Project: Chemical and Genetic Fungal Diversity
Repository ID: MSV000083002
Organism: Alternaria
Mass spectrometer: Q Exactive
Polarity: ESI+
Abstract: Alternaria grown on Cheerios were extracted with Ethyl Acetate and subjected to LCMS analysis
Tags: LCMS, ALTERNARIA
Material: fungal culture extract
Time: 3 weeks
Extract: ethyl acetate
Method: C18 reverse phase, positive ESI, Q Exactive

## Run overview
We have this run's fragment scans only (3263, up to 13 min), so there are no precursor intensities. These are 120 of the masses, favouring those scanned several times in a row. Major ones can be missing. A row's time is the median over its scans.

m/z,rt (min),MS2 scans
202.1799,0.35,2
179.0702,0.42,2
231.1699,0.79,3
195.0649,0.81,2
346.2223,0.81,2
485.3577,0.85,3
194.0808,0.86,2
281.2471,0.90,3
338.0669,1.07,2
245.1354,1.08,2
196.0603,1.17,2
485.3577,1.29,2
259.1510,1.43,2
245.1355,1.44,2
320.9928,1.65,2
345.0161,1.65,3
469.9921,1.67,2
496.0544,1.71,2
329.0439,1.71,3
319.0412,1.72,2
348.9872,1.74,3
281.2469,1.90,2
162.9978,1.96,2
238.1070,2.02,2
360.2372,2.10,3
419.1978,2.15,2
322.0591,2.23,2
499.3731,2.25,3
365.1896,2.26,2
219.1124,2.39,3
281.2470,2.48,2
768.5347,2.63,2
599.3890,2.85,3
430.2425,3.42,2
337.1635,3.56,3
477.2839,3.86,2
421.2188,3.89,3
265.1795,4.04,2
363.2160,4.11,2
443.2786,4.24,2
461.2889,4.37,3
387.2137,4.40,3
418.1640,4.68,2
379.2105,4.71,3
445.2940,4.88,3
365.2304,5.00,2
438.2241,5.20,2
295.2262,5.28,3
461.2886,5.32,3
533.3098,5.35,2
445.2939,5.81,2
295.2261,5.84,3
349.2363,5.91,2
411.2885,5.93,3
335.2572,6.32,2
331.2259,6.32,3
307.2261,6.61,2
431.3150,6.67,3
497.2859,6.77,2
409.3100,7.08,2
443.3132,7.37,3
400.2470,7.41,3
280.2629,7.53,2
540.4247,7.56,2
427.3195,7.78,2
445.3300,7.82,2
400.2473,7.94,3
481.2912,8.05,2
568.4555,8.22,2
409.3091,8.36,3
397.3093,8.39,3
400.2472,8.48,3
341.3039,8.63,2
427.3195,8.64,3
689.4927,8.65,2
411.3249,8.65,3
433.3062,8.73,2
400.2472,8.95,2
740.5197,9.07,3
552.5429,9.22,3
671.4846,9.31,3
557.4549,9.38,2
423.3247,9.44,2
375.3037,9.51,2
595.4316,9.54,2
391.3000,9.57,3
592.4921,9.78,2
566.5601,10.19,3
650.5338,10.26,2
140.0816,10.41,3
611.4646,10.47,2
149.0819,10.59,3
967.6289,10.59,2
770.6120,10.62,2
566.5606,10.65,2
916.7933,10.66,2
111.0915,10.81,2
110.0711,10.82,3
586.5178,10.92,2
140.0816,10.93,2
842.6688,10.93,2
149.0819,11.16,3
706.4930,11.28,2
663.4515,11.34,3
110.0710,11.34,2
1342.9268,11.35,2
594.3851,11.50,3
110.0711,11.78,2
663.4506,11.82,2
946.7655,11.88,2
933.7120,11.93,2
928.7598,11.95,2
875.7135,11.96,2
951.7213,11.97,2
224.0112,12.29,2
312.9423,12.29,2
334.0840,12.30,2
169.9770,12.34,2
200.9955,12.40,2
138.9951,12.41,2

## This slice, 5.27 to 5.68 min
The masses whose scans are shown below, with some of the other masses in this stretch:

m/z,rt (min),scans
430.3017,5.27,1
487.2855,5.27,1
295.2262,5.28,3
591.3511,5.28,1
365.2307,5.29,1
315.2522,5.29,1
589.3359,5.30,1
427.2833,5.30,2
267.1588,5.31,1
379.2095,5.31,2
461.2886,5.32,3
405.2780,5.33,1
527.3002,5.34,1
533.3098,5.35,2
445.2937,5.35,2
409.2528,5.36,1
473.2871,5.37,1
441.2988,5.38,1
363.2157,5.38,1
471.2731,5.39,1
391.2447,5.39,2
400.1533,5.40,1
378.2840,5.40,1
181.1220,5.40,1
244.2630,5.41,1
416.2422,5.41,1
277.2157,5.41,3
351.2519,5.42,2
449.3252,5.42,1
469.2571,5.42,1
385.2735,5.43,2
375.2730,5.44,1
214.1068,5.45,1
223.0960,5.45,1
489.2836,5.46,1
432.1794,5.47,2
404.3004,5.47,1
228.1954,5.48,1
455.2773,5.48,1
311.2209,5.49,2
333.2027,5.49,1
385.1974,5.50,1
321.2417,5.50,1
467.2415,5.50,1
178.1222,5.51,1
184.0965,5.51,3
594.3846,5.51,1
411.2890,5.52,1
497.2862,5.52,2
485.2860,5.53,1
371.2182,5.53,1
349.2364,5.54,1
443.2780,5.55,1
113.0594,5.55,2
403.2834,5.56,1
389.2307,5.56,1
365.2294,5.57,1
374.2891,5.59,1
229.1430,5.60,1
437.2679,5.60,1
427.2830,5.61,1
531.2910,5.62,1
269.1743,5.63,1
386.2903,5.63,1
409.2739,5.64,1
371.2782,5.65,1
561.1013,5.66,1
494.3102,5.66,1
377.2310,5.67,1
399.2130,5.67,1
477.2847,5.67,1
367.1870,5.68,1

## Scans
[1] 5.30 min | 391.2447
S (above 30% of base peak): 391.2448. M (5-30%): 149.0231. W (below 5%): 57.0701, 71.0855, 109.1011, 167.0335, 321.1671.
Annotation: Ion formula probably C21H36NaO5+. A better scan would help confirm this. Estimated probability 0.75.
Peak formulas, by exact mass: 57.0701 = C4H9+ | 71.0855 = C5H11+ | 109.1011 = C8H13+ | 149.0231 = C8H5O3+ | 167.0335 = C8H7O4+ | 321.1671 = C16H26NaO5+ (C5H10 lost) | 391.2448 = precursor

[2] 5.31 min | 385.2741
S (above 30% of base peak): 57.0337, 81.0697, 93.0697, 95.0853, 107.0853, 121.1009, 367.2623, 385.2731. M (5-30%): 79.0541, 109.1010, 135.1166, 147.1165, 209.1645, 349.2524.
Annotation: Composition C25H37O3+; not identified further. Estimated probability 1.00.
Peak formulas, by exact mass: 57.0337 = C3H5O+ | 79.0541 = C6H7+ | 81.0697 = C6H9+ | 93.0697 = C7H9+ | 95.0853 = C7H11+ | 107.0853 = C8H11+ | 109.1010 = C8H13+ | 135.1166 = C10H15+ | 147.1165 = C11H15+ | 349.2524 = C25H33O+ (2 H2O lost) | 367.2623 = C25H35O2+ (H2O lost) | 385.2731 = precursor

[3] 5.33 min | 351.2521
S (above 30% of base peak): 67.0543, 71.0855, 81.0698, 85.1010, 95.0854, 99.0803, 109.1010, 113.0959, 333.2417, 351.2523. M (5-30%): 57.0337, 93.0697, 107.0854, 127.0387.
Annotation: Composition C21H35O4+; not identified further. Estimated probability 1.00.
Peak formulas, by exact mass: 57.0337 = C3H5O+ | 67.0543 = C5H7+ | 71.0855 = C5H11+ | 81.0698 = C6H9+ | 85.1010 = C6H13+ | 93.0697 = C7H9+ | 95.0854 = C7H11+ | 99.0803 = C6H11O+ | 107.0854 = C8H11+ | 109.1010 = C8H13+ | 113.0959 = C7H13O+ | 127.0387 = C6H7O3+ | 333.2417 = C21H33O3+ (H2O lost) | 351.2523 = precursor

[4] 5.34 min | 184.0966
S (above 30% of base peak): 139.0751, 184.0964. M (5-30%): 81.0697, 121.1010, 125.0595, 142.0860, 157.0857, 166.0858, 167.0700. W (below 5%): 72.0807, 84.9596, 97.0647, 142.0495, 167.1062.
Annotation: Likely formula C9H13NO3 ([M+H]+, ion C9H14NO3+). Estimated probability 0.90.
Candidates for C9H13NO3 [M+H]+, with the chance of each: 3-Aipta, CC(=O)C1=C(O)C(C(C)C)NC1=O (0.15) | something else (0.85)
Peak formulas, by exact mass: 72.0807 = C4H10N+ (C5H4O3 lost) | 81.0697 = C6H9+ (C3H5NO3 lost) | 97.0647 = C6H9O+ (C3H5NO2 lost) | 125.0595 = C7H9O2+ (C2H5NO lost) | 139.0751 = C8H11O2+ (CH3NO lost) | 142.0495 = C6H8NO3+ (C3H6 lost) | 142.0860 = C7H12NO2+ (C2H2O lost) | 157.0857 = C8H13O3+ (HCN lost) | 166.0858 = C9H12NO2+ (H2O lost) | 167.0700 = C9H11O3+ (NH3 lost) | 184.0964 = precursor

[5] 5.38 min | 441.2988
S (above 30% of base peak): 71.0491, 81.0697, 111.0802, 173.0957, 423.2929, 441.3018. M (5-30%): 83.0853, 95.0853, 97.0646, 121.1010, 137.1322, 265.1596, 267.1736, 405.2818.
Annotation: Candidate ion formulas, none certain: C28H41O4+, score 0.65. Assuming C28H41O4+: peaks explained: 267.1736 C19H23O+, 173.0957 C12H13O+, 137.1322 C10H17+, 111.0802 C7H11O+, 97.0646 C6H9O+, 95.0853 C7H11+, 83.0853 C6H11+, 81.0697 C6H9+, 71.0491 C4H7O+.

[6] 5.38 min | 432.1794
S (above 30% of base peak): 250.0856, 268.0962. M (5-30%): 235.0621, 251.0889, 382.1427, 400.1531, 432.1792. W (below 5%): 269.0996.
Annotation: Composition C26H26NO5+; not identified further. Estimated probability 0.94.
Peak formulas, by exact mass: 250.0856 = C16H12NO2+ (C10H14O3 lost) | 268.0962 = C16H14NO3+ (C10H12O2 lost) | 382.1427 = C25H20NO3+ | 400.1531 = C25H22NO4+ (CH4O lost) | 432.1792 = precursor

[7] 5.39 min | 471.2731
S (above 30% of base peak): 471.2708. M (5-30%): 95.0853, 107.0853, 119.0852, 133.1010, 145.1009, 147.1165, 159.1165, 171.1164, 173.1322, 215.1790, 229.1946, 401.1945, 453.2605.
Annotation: Composition C28H39O6+; not identified further. Estimated probability 0.99.
Peak formulas, by exact mass: 95.0853 = C7H11+ | 107.0853 = C8H11+ | 119.0852 = C9H11+ | 133.1010 = C10H13+ | 145.1009 = C11H13+ | 147.1165 = C11H15+ | 159.1165 = C12H15+ | 171.1164 = C13H15+ | 173.1322 = C13H17+ | 215.1790 = C16H23+ | 229.1946 = C17H25+ | 401.1945 = C23H29O6+ (C5H10 lost) | 471.2708 = precursor

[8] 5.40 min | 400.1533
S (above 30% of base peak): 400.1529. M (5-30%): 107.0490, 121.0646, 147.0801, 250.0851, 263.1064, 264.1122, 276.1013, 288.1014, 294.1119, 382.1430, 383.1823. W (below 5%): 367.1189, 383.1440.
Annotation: Ion formula probably C25H22NO4+. Estimated probability 0.85.
Peak formulas, by exact mass: 107.0490 = C7H7O+ | 121.0646 = C8H9O+ | 147.0801 = C10H11O+ | 250.0851 = C16H12NO2+ (C9H10O2 lost) | 263.1064 = C18H15O2+ (C7H7NO2 lost) | 276.1013 = C18H14NO2+ (C7H8O2 lost) | 288.1014 = C19H14NO2+ (C6H8O2 lost) | 294.1119 = C18H16NO3+ (C7H6O lost) | 367.1189 = C24H17NO3+• | 382.1430 = C25H20NO3+ (H2O lost) | 400.1529 = precursor

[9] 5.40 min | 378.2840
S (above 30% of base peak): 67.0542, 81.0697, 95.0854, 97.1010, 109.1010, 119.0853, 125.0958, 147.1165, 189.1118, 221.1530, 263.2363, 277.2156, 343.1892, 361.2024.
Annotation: Likely formula C19H36O6 ([M+NH4]+, ion C19H40NO6+). Estimated probability 0.79.
Peak formulas, by exact mass: 67.0542 = C5H7+ | 81.0697 = C6H9+ | 95.0854 = C7H11+ | 97.1010 = C7H13+ | 109.1010 = C8H13+ | 119.0853 = C9H11+ | 125.0958 = C8H13O+ | 147.1165 = C11H15+ | 189.1118 = C9H17O4+ (C10H23NO2 lost) | 263.2363 = C18H31O+ | 277.2156 = C18H29O2+

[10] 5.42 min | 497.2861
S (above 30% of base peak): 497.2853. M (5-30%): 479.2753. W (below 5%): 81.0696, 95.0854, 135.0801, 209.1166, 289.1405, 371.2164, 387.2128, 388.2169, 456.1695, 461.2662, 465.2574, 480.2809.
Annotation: Ion formula probably C28H42NaO6+. Estimated probability 0.79.
Peak formulas, by exact mass: 81.0696 = C6H9+ | 95.0854 = C7H11+ | 135.0801 = C9H11O+ | 209.1166 = C12H17O3+ | 289.1405 = C15H22NaO4+ | 387.2128 = C21H32NaO5+ (C7H10O lost) | 479.2753 = C28H40NaO5+ (H2O lost) | 497.2853 = precursor

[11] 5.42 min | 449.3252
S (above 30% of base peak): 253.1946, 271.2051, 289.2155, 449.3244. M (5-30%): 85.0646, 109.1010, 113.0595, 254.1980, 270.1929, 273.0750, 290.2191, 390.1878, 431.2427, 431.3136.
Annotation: Likely formula C27H44O5 ([M+H]+, ion C27H45O5+). Estimated probability 0.97. Class: Steroids and steroid derivatives.
Peak formulas, by exact mass: 85.0646 = C5H9O+ | 109.1010 = C8H13+ | 113.0595 = C6H9O2+ | 271.2051 = C19H27O+ (C8H18O4 lost) | 289.2155 = C19H29O2+ (C8H16O3 lost) | 431.3136 = C27H43O4+ (H2O lost) | 449.3244 = precursor

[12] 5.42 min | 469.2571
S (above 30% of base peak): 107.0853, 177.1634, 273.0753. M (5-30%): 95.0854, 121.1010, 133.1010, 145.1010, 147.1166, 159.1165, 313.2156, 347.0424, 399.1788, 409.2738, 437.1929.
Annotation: Ion formula probably C28H37O6+. A better scan would help confirm this. Estimated probability 0.85.
Peak formulas, by exact mass: 95.0854 = C7H11+ | 107.0853 = C8H11+ | 133.1010 = C10H13+ | 145.1010 = C11H13+ | 147.1166 = C11H15+ | 159.1165 = C12H15+ | 177.1634 = C13H21+ | 273.0753 = C15H13O5+ (C13H24O lost) | 313.2156 = C21H29O2+ (C7H8O4 lost) | 399.1788 = C23H27O6+ (C5H10 lost)

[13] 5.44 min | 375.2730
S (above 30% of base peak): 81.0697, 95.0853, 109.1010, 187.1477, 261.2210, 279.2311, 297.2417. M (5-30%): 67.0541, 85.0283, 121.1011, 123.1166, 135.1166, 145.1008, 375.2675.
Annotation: Likely formula C20H38O6 ([M+H]+, ion C20H39O6+). Estimated probability 0.96. Class: Fatty Acyls.
Peak formulas, by exact mass: 67.0541 = C5H7+ | 81.0697 = C6H9+ | 85.0283 = C4H5O2+ | 95.0853 = C7H11+ | 109.1010 = C8H13+ | 123.1166 = C9H15+ | 135.1166 = C10H15+ | 145.1008 = C11H13+ | 187.1477 = C14H19+ | 261.2210 = C18H29O+ | 279.2311 = C18H31O2+ | 297.2417 = C18H33O3+ (C2H6O3 lost)

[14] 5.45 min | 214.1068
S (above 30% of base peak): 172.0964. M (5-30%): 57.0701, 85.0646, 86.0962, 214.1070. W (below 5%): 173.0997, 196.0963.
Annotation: Composition C10H16NO4+; not identified further. Estimated probability 1.00.
Peak formulas, by exact mass: 57.0701 = C4H9+ (C6H7NO4 lost) | 85.0646 = C5H9O+ (C5H7NO3 lost) | 86.0962 = C5H12N+ (C5H4O4 lost) | 172.0964 = C8H14NO3+ (C2H2O lost) | 196.0963 = C10H14NO3+ (H2O lost) | 214.1070 = precursor

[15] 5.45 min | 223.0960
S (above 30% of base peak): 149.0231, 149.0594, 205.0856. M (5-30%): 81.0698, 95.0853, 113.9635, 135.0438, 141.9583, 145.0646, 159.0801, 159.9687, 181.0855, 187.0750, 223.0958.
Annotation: Likely formula C12H14O4 ([M+H]+, ion C12H15O4+). Estimated probability 0.97.
Peak formulas, by exact mass: 81.0698 = C6H9+ (C6H6O4 lost) | 95.0853 = C7H11+ (C5H4O4 lost) | 135.0438 = C8H7O2+ (C4H8O2 lost) | 145.0646 = C10H9O+ (C2H6O3 lost) | 149.0231 = C8H5O3+ (C4H10O lost) | 149.0594 = C9H9O2+ (C3H6O2 lost) | 159.0801 = C11H11O+ (CH2O2 + H2O lost) | 181.0855 = C10H13O3+ (C2H2O lost) | 187.0750 = C12H11O2+ (2 H2O lost) | 205.0856 = C12H13O3+ (H2O lost) | 223.0958 = precursor

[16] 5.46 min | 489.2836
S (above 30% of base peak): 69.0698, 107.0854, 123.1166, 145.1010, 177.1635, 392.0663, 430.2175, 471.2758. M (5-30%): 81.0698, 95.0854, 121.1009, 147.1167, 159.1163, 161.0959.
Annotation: Composition C28H41O7+; not identified further. Estimated probability 1.00.
Peak formulas, by exact mass: 69.0698 = C5H9+ | 81.0698 = C6H9+ | 95.0854 = C7H11+ | 107.0854 = C8H11+ | 123.1166 = C9H15+ | 145.1010 = C11H13+ | 147.1167 = C11H15+ | 159.1163 = C12H15+ | 161.0959 = C11H13O+ | 177.1635 = C13H21+

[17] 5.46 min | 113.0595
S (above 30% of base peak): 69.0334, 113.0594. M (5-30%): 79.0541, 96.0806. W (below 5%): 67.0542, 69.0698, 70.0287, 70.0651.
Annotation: Composition C6H9O2+; not identified further. Estimated probability 1.00.
Candidates for C6H10O3 [M+H-H2O]+, with the chance of each: (Hydroxyethyl)methacrylate, C=C(C)C(=O)OCCO (0.39) | something else (0.61)
Peak formulas, by exact mass: 67.0542 = C5H7+ (CH2O2 lost) | 69.0334 = C4H5O+ (C2H4O lost) | 69.0698 = C5H9+ (CO2 lost) | 113.0594 = precursor

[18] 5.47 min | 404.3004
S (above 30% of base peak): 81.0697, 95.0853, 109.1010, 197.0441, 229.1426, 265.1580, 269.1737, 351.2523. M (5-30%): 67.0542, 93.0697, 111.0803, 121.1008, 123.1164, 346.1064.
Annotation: Likely formula C21H38O6 ([M+NH4]+, ion C21H42NO6+). A better scan would help confirm this. Estimated probability 0.90.
Peak formulas, by exact mass: 67.0542 = C5H7+ | 81.0697 = C6H9+ | 93.0697 = C7H9+ | 95.0853 = C7H11+ | 109.1010 = C8H13+ | 111.0803 = C7H11O+ | 123.1164 = C9H15+ | 229.1426 = C12H21O4+ (C9H21NO2 lost) | 351.2523 = C21H35O4+ (2 H2O + NH3 lost)

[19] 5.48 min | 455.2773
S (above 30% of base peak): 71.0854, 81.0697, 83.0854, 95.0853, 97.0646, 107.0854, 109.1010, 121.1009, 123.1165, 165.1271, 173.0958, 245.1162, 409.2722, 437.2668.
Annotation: Neutral losses: H2O to 437.2668, CH2O2 to 409.2722. Candidate ion formulas, none certain: C28H39O5+, score 0.83; C22H40N4O4P+, score 0.09. Assuming C28H39O5+: assigned ions: 437.2668 C28H37O4+, 409.2722 C27H37O3+, 245.1162 C15H17O3+, 173.0958 C12H13O+, 165.1271 C11H17O+, 123.1165 C9H15+, 109.1010 C8H13+, 107.0854 C8H11+, 97.0646 C6H9O+, 95.0853 C7H11+, 83.0854 C6H11+, 81.0697 C6H9+, 71.0854 C5H11+. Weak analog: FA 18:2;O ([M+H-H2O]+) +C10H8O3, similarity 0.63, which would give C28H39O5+.

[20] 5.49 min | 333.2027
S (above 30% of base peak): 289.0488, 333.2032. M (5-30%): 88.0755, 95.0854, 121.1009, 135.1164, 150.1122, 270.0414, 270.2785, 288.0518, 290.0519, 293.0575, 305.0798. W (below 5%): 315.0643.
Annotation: Composition C18H30NaO4+; not identified further. A better scan would help confirm this.

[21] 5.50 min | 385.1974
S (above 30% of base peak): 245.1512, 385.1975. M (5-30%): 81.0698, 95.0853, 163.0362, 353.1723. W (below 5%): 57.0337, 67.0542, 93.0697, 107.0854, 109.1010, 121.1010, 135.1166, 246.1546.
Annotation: Likely formula C21H30O5 ([M+Na]+, ion C21H30NaO5+). Estimated probability 0.91.
Peak formulas, by exact mass: 57.0337 = C3H5O+ | 67.0542 = C5H7+ | 81.0698 = C6H9+ | 93.0697 = C7H9+ | 95.0853 = C7H11+ | 107.0854 = C8H11+ | 109.1010 = C8H13+ | 135.1166 = C10H15+ | 163.0362 = C7H8NaO3+ | 245.1512 = C14H22NaO2+ (C7H8O3 lost) | 353.1723 = C20H26NaO4+ (CH4O lost) | 385.1975 = precursor

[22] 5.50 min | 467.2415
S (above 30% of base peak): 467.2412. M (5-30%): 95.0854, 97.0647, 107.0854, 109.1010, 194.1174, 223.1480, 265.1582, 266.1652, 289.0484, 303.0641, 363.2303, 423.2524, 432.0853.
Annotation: Ion formula probably C28H35O6+. Estimated probability 0.61.
Peak formulas, by exact mass: 95.0854 = C7H11+ | 97.0647 = C6H9O+ | 107.0854 = C8H11+ | 109.1010 = C8H13+ | 223.1480 = C17H19+ | 265.1582 = C19H21O+ | 266.1652 = C19H22O+• | 363.2303 = C25H31O2+ (C3H4O4 lost) | 423.2524 = C27H35O4+ (CO2 lost) | 467.2412 = precursor

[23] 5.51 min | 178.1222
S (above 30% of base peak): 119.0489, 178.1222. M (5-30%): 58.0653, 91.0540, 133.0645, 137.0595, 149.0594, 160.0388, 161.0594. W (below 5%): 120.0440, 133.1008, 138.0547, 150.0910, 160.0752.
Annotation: Likely formula C11H15NO ([M+H]+, ion C11H16NO+). Estimated probability 0.89.
Peak formulas, by exact mass: 58.0653 = C3H8N+ (C8H8O lost) | 91.0540 = C7H7+ (C4H9NO lost) | 119.0489 = C8H7O+ (C3H9N lost) | 120.0440 = C7H6NO+ (C4H10 lost) | 133.0645 = C9H9O+ (C2H7N lost) | 133.1008 = C10H13+ (CH3NO lost) | 150.0910 = C9H12NO+ (C2H4 lost) | 178.1222 = precursor

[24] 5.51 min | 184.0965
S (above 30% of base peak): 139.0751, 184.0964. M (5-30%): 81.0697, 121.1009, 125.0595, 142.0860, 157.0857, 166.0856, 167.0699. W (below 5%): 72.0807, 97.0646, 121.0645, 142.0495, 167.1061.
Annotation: Likely formula C9H13NO3 ([M+H]+, ion C9H14NO3+). Estimated probability 0.93.
Candidates for C9H13NO3 [M+H]+, with the chance of each: 3-Aipta, CC(=O)C1=C(O)C(C(C)C)NC1=O (0.20) | something else (0.80)
Peak formulas, by exact mass: 72.0807 = C4H10N+ (C5H4O3 lost) | 81.0697 = C6H9+ (C3H5NO3 lost) | 97.0646 = C6H9O+ (C3H5NO2 lost) | 121.0645 = C8H9O+ (CH5NO2 lost) | 125.0595 = C7H9O2+ (C2H5NO lost) | 139.0751 = C8H11O2+ (CH3NO lost) | 142.0495 = C6H8NO3+ (C3H6 lost) | 142.0860 = C7H12NO2+ (C2H2O lost) | 157.0857 = C8H13O3+ (HCN lost) | 166.0856 = C9H12NO2+ (H2O lost) | 167.0699 = C9H11O3+ (NH3 lost) | 184.0964 = precursor

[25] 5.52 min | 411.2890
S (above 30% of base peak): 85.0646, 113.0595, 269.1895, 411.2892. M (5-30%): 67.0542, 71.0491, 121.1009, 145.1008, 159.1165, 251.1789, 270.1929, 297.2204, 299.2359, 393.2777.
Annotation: Composition C27H39O3+; not identified further. Estimated probability 1.00. Class: Steroids and steroid derivatives.
Peak formulas, by exact mass: 67.0542 = C5H7+ | 71.0491 = C4H7O+ | 85.0646 = C5H9O+ | 113.0595 = C6H9O2+ | 145.1008 = C11H13+ | 159.1165 = C12H15+ | 251.1789 = C19H23+ (C8H16O3 lost) | 269.1895 = C19H25O+ (C8H14O2 lost) | 297.2204 = C21H29O+ (C6H10O2 lost) | 299.2359 = C21H31O+ (C6H8O2 lost) | 393.2777 = C27H37O2+ (H2O lost) | 411.2892 = precursor

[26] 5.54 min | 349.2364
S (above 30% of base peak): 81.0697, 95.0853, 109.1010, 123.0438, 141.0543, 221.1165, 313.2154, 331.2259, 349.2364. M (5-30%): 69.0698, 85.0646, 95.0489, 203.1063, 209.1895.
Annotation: Likely formula C21H32O4 ([M+H]+, ion C21H33O4+). Estimated probability 0.81. Class: Prenol lipids.
Peak formulas, by exact mass: 69.0698 = C5H9+ | 81.0697 = C6H9+ | 85.0646 = C5H9O+ | 95.0489 = C6H7O+ | 95.0853 = C7H11+ | 109.1010 = C8H13+ | 123.0438 = C7H7O2+ | 141.0543 = C7H9O3+ | 203.1063 = C13H15O2+ (C8H18O2 lost) | 209.1895 = C14H25O+ (C7H8O3 lost) | 221.1165 = C13H17O3+ (C8H16O lost) | 313.2154 = C21H29O2+ (2 H2O lost) | 331.2259 = C21H31O3+ (H2O lost) | 349.2364 = precursor

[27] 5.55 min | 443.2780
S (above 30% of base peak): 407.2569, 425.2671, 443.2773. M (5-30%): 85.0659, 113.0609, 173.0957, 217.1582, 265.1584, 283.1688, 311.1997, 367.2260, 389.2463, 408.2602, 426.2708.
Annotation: Composition C27H39O5+; not identified further. Estimated probability 1.00.
Peak formulas, by exact mass: 173.0957 = C12H13O+ | 217.1582 = C15H21O+ | 265.1584 = C19H21O+ (C8H18O4 lost) | 283.1688 = C19H23O2+ (C8H16O3 lost) | 311.1997 = C21H27O2+ (C6H12O3 lost) | 367.2260 = C24H31O3+ (C3H8O2 lost) | 389.2463 = C27H33O2+ (3 H2O lost) | 407.2569 = C27H35O3+ (2 H2O lost) | 425.2671 = C27H37O4+ (H2O lost) | 443.2773 = precursor

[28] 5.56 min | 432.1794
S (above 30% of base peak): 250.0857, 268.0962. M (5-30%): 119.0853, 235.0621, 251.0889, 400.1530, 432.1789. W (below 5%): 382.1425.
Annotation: Composition C26H26NO5+; not identified further. Estimated probability 0.94.
Peak formulas, by exact mass: 119.0853 = C9H11+ | 250.0857 = C16H12NO2+ (C10H14O3 lost) | 268.0962 = C16H14NO3+ (C10H12O2 lost) | 382.1425 = C25H20NO3+ | 400.1530 = C25H22NO4+ (CH4O lost) | 432.1789 = precursor

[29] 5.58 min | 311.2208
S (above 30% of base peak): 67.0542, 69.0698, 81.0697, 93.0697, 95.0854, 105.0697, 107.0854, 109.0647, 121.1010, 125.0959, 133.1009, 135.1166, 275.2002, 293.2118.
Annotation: Composition C18H31O4+; not identified further. Estimated probability 1.00.
Peak formulas, by exact mass: 67.0542 = C5H7+ | 69.0698 = C5H9+ | 81.0697 = C6H9+ | 93.0697 = C7H9+ | 95.0854 = C7H11+ | 105.0697 = C8H9+ | 107.0854 = C8H11+ | 109.0647 = C7H9O+ | 125.0959 = C8H13O+ (C10H18O3 lost) | 133.1009 = C10H13+ (C8H18O4 lost) | 135.1166 = C10H15+ (C8H16O4 lost) | 275.2002 = C18H27O2+ (2 H2O lost)

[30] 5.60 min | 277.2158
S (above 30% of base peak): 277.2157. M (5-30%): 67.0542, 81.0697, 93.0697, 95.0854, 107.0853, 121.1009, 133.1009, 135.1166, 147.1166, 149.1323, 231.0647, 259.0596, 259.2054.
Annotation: Composition C18H29O2+; not identified further. Estimated probability 1.00.
Peak formulas, by exact mass: 67.0542 = C5H7+ | 81.0697 = C6H9+ (C12H20O2 lost) | 93.0697 = C7H9+ (C11H20O2 lost) | 95.0854 = C7H11+ (C11H18O2 lost) | 107.0853 = C8H11+ (C10H18O2 lost) | 133.1009 = C10H13+ (C8H16O2 lost) | 135.1166 = C10H15+ (C8H14O2 lost) | 147.1166 = C11H15+ (C7H14O2 lost) | 149.1323 = C11H17+ (C7H12O2 lost) | 259.2054 = C18H27O+ (H2O lost) | 277.2157 = precursor

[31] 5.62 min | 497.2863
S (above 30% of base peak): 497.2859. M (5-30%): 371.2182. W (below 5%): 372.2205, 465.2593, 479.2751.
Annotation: Likely formula C28H42O6 ([M+Na]+, ion C28H42NaO6+). Estimated probability 0.96.
Peak formulas, by exact mass: 371.2182 = C21H32NaO4+ (C7H10O2 lost) | 465.2593 = C27H38NaO5+ (CH4O lost) | 479.2751 = C28H40NaO5+ (H2O lost) | 497.2859 = precursor

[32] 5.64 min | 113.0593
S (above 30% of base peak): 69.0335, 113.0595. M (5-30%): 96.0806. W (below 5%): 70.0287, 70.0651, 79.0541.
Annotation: Composition C6H9O2+; not identified further. Estimated probability 1.00.
Candidates for C6H10O3 [M+H-H2O]+, with the chance of each: (Hydroxyethyl)methacrylate, C=C(C)C(=O)OCCO (0.39) | something else (0.61)
Peak formulas, by exact mass: 69.0335 = C4H5O+ (C2H4O lost) | 113.0595 = precursor

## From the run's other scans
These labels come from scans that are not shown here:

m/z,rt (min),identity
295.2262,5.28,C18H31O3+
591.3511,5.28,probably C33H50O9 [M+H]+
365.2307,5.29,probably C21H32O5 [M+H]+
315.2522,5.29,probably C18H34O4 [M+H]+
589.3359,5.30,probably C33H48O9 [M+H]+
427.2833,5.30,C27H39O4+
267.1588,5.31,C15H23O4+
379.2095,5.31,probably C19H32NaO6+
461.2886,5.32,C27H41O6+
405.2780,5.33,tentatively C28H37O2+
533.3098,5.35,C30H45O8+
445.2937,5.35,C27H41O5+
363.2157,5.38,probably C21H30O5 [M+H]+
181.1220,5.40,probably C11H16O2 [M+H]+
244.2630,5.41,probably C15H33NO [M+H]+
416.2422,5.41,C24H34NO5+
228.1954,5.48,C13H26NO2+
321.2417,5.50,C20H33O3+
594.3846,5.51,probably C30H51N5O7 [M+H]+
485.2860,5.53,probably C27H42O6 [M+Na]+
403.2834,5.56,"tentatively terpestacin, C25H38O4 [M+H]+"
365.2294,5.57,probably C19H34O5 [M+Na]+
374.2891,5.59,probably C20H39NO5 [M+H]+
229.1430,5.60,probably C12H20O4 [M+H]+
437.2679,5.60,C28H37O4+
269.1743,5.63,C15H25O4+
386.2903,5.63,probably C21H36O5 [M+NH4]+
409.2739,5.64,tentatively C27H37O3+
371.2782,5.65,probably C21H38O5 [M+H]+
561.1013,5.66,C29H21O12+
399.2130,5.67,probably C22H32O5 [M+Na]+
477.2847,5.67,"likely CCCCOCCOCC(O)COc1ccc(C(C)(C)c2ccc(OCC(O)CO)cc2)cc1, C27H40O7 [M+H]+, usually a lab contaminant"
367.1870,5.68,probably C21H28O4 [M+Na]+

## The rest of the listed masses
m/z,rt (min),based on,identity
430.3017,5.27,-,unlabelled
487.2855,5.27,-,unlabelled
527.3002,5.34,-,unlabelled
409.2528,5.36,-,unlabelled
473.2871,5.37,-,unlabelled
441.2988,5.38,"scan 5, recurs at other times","unlabelled (perhaps background, or a peak's tail)"
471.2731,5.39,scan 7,C28H39O6+
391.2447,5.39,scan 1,tentatively C21H36NaO5+
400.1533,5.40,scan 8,tentatively C25H22NO4+
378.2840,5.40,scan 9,probably C19H36O6 [M+NH4]+
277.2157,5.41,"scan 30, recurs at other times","C18H29O2+ (perhaps background, or a peak's tail)"
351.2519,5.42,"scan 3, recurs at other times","C21H35O4+ (perhaps background, or a peak's tail)"
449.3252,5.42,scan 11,probably C27H44O5 [M+H]+
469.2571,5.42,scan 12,tentatively C28H37O6+
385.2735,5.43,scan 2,C25H37O3+
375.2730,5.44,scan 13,probably C20H38O6 [M+H]+
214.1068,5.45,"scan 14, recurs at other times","C10H16NO4+ (perhaps background, or a peak's tail)"
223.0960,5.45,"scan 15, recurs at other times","probably C12H14O4 [M+H]+ (perhaps background, or a peak's tail)"
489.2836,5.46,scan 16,C28H41O7+
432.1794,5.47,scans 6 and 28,C26H26NO5+
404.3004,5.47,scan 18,probably C21H38O6 [M+NH4]+
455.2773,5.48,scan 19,unlabelled
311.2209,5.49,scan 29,C18H31O4+
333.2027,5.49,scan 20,probably C18H30NaO4+
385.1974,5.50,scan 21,probably C21H30O5 [M+Na]+
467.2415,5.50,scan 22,tentatively C28H35O6+
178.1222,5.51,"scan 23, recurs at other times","probably C11H15NO [M+H]+ (perhaps background, or a peak's tail)"
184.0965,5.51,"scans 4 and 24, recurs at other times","probably C9H13NO3 [M+H]+ (perhaps background, or a peak's tail)"
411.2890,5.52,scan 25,C27H39O3+
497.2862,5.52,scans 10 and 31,probably C28H42O6 [M+Na]+
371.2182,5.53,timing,probably [M+Na]+ of the molecule that gives 349.2364 (C21H32O4)
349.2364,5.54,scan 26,probably C21H32O4 [M+H]+
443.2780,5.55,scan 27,C27H39O5+
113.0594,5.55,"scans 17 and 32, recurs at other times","C6H9O2+ (perhaps background, or a peak's tail)"
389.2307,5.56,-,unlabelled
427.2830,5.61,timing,probably [M+H-2H2O]+ of the molecule that gives 485.2860 (C27H42O6)
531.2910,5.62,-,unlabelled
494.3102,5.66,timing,"probably [M+NH4]+ of the molecule that gives 477.2847 (C27H40O7), usually a lab contaminant"
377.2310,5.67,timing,probably [M+H]+ of the molecule that gives 399.2130 (C22H32O5)

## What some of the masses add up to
- At 5.53 min, 2 masses probably come from one molecule, C27H42O6: 485.2860 [M+Na]+ and 427.2830 [M+H-2H2O]+.
- At 5.54 min, 2 masses probably come from one molecule, C21H32O4: 349.2364 [M+H]+ and 371.2182 [M+Na]+.
- At 5.67 min, 2 masses probably come from one molecule, C22H32O5: 399.2130 [M+Na]+ and 377.2310 [M+H]+.
- At 5.67 min, 2 masses probably come from one molecule, likely CCCCOCCOCC(O)COc1ccc(C(C)(C)c2ccc(OCC(O)CO)cc2)cc1 (C27H40O7), usually a lab contaminant: 477.2847 [M+H]+ and 494.3102 [M+NH4]+.